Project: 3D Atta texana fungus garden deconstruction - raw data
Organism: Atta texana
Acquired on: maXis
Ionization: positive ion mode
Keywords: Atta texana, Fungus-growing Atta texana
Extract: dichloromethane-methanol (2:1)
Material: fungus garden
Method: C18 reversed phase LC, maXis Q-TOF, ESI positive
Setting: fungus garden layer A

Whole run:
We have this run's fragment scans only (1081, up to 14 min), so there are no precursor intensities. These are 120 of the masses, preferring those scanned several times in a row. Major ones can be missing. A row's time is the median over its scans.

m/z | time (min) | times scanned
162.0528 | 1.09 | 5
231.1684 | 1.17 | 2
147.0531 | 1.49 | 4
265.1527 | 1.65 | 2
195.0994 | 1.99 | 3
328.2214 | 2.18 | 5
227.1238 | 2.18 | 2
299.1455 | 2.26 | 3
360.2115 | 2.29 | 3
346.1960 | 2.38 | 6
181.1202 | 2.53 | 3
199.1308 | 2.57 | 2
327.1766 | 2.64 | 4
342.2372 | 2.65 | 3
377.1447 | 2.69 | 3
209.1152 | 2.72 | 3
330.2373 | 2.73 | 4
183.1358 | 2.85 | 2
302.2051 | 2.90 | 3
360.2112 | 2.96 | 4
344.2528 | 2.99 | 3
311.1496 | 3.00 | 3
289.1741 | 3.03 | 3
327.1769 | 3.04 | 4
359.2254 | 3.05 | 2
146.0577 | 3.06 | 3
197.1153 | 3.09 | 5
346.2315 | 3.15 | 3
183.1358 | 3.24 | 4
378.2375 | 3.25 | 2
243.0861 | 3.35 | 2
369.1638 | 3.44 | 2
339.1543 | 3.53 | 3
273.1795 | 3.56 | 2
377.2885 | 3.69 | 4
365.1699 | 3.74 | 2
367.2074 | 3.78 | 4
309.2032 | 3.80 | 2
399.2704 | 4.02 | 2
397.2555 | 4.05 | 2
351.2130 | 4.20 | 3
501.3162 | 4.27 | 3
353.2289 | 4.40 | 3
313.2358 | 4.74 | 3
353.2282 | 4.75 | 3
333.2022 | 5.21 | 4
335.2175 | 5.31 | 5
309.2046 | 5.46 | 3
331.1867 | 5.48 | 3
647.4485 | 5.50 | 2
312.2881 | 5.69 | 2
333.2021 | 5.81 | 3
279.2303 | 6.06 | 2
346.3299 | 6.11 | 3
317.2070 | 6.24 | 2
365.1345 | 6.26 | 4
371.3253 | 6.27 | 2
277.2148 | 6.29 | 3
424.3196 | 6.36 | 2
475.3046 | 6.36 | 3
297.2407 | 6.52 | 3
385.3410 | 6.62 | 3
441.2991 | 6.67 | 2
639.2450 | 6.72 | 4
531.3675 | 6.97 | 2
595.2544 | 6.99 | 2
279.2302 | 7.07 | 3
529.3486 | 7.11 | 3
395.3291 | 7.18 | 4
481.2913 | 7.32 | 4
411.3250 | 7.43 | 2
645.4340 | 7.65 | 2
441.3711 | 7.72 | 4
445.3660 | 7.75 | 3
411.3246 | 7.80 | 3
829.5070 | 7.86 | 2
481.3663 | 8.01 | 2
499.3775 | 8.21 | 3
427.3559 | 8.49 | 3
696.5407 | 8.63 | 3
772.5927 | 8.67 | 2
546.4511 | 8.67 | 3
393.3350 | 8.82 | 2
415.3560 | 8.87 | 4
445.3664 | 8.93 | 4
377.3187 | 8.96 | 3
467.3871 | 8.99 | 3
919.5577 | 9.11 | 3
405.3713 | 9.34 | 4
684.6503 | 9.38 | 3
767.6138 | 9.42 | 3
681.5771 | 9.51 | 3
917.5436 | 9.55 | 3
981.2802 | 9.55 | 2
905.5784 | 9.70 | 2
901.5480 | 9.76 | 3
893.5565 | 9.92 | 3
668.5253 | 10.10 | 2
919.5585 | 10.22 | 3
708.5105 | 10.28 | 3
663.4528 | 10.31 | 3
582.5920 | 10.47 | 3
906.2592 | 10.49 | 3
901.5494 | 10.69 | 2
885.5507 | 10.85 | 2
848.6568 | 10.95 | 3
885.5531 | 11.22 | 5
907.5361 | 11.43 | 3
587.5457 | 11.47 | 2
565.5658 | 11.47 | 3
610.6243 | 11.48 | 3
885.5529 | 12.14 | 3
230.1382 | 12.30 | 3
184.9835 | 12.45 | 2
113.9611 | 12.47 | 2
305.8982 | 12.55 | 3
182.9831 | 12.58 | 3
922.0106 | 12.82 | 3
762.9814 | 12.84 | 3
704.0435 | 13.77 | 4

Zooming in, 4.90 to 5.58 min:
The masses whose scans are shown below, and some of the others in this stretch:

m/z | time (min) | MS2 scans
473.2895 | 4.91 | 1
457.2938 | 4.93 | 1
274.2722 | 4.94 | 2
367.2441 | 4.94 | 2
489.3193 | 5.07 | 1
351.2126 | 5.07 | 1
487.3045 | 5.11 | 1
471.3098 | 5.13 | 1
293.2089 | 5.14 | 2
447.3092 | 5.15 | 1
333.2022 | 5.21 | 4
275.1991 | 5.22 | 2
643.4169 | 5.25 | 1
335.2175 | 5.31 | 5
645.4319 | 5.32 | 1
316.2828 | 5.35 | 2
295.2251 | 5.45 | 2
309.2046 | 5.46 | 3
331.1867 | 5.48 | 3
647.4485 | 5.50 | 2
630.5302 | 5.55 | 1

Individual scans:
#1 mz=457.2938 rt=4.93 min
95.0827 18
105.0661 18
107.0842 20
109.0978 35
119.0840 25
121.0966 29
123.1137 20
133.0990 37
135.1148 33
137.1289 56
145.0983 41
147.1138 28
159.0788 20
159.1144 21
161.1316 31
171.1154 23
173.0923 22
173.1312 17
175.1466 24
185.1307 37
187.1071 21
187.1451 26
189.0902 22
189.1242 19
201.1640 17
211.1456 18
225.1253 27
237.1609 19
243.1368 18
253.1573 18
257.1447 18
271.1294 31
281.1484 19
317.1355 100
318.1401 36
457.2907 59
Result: Small ions: 161.1316 C12H17+, 121.0966 C4H13N2O2+. Formula: undetermined. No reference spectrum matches.

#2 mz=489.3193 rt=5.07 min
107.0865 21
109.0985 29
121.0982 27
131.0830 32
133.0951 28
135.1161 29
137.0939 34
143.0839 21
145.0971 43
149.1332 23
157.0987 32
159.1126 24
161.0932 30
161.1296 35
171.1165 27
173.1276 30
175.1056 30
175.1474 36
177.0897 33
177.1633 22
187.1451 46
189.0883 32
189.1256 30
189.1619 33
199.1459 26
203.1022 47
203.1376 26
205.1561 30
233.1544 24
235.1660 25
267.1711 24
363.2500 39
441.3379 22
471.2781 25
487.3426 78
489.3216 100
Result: Tentative composition C29H45O6+. Much of the strong signal is not assigned to this ion.

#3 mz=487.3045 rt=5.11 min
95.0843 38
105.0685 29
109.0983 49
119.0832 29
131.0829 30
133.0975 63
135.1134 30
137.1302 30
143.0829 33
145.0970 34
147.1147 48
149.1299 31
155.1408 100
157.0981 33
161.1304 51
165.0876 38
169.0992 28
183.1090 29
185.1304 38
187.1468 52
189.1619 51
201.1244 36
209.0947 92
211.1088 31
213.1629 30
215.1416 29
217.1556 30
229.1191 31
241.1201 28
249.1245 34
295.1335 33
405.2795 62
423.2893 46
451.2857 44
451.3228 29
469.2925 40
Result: Tentative composition C29H43O6+. A better scan would help confirm this. Much of the strong signal is not assigned to this ion.

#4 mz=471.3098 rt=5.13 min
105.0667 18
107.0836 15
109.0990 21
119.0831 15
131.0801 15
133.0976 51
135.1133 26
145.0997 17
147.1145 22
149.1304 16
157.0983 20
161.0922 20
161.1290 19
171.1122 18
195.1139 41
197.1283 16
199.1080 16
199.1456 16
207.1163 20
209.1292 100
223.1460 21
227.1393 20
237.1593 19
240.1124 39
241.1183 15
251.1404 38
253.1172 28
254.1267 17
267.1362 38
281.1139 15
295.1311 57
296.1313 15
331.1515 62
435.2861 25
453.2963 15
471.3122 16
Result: The ion is C29H43O5+. A better scan would help confirm this. Much of the strong signal is not assigned to this ion.

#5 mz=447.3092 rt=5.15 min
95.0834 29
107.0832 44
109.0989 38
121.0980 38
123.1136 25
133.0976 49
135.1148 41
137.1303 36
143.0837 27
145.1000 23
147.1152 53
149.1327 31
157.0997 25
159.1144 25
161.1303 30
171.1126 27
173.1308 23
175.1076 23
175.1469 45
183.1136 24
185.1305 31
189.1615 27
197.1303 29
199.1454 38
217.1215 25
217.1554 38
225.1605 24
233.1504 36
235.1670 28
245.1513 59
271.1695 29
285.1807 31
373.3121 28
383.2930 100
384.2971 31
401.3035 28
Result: The ion is C27H43O5+. A better scan would help confirm this. Much of the strong signal is not assigned to this ion.

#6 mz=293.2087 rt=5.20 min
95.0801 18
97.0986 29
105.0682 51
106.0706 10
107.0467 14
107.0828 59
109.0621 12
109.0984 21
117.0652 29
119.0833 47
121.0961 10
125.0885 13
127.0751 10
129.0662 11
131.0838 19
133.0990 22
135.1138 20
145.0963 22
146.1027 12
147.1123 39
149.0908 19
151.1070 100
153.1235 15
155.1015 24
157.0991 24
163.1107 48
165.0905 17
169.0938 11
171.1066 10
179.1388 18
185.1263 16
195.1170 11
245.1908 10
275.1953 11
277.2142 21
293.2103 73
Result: Formula: undetermined. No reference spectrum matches.

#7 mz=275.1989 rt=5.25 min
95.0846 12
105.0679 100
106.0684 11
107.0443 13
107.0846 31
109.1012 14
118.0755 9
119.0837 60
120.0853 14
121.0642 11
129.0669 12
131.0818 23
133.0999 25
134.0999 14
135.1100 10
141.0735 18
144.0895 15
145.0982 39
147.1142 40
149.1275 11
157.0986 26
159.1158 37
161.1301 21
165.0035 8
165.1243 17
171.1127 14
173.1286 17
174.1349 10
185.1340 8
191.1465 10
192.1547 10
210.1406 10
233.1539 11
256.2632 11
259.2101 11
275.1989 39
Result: Tentative composition C18H27O2+. A better scan would help confirm this. Much of the strong signal is not assigned to this ion.

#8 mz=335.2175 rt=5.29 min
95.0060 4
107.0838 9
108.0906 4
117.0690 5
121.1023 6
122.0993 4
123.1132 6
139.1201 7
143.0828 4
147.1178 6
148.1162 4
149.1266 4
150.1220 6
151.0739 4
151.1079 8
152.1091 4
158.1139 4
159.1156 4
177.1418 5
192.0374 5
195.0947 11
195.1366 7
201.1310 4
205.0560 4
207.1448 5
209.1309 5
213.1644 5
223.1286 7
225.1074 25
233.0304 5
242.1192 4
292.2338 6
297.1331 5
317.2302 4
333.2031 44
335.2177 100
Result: Tentative composition C18H32NaO4+. A better scan would help confirm this.

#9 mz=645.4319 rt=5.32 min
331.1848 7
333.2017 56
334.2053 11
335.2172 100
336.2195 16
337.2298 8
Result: C36H62NaO8+; most likely C36H62O8 as [M+Na]+. No structure assigned. A better scan would help confirm this. (p = 0.90).
Peaks:
m/z 335.2172 C18H32NaO4+
m/z 333.2017 C18H30NaO4+

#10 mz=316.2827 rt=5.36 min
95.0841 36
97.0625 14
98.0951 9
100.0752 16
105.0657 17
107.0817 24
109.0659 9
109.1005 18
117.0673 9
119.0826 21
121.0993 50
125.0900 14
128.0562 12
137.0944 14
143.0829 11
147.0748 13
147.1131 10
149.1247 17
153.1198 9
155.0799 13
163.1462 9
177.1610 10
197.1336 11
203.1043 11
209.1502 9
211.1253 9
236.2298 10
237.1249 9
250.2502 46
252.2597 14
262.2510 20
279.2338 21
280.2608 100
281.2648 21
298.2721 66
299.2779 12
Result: The ion is C18H38NO3+. A better scan would help confirm this. Much of the strong signal is not assigned to this ion.

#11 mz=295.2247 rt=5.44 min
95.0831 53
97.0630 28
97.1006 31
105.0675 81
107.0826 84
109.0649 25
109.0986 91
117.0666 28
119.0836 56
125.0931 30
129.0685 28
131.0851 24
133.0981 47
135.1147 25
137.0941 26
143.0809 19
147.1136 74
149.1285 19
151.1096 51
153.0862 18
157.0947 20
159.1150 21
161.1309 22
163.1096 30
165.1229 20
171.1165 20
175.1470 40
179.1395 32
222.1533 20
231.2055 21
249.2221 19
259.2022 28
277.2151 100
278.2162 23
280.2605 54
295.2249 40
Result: The ion is C18H31O3+. A better scan would help confirm this. Much of the strong signal is not assigned to this ion.

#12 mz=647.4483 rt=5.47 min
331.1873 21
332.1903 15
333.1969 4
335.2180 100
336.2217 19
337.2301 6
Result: The ion is C36H64NaO8+. (p = 0.98).
Peaks:
m/z 335.2180 C18H32NaO4+
m/z 331.1873 C18H28NaO4+

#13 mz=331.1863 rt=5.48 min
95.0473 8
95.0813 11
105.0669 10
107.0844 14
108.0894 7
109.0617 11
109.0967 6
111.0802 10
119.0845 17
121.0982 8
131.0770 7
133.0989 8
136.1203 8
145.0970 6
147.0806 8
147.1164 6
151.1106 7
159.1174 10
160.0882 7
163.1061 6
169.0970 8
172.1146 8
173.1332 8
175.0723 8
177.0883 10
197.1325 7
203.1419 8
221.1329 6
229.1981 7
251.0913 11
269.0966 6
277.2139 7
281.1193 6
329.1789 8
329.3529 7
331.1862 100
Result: Tentative composition C18H28NaO4+. A better scan would help confirm this.

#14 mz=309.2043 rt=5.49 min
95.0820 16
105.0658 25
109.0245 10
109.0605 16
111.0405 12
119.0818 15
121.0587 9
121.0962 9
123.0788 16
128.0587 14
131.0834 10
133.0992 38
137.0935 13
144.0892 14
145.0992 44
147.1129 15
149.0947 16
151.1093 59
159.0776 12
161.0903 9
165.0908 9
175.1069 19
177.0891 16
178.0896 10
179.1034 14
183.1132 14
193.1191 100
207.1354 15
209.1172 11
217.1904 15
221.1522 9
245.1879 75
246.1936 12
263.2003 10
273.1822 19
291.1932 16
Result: Tentative composition C18H29O4+. A better scan would help confirm this. Much of the strong signal is not assigned to this ion.

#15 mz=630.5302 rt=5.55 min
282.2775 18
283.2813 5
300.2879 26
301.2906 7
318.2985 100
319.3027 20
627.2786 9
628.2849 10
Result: A weak lead: Cer 36:1;O6, C36H71NO7, [M+H]+. (p = 0.80).
Peaks:
m/z 318.2985 C18H40NO3+
m/z 300.2879 C18H38NO2+
m/z 282.2775 C18H36NO+

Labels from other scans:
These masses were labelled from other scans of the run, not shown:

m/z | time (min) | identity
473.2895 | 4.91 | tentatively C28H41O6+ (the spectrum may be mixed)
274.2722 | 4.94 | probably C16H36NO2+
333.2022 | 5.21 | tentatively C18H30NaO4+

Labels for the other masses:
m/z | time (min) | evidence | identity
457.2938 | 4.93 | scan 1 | unknown
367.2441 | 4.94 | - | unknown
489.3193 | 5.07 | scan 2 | tentatively C29H45O6+ (the spectrum may be mixed)
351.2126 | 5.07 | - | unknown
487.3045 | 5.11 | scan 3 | tentatively C29H43O6+ (the spectrum may be mixed)
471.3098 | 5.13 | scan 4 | probably C29H43O5+ (the spectrum may be mixed)
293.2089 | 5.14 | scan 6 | unknown
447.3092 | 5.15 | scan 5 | probably C27H43O5+ (the spectrum may be mixed)
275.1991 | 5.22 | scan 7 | tentatively C18H27O2+ (the spectrum may be mixed)
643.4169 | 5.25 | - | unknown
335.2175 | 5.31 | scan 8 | tentatively C18H32NaO4+
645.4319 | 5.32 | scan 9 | probably C36H62O8 [M+Na]+
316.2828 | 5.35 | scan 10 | probably C18H38NO3+ (the spectrum may be mixed)
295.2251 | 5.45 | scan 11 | probably C18H31O3+ (the spectrum may be mixed)
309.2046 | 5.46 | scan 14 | tentatively C18H29O4+ (the spectrum may be mixed)
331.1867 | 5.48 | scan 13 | tentatively C18H28NaO4+
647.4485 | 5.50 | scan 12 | C36H64NaO8+
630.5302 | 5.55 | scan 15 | tentatively Cer 36:1;O6, C36H71NO7 [M+H]+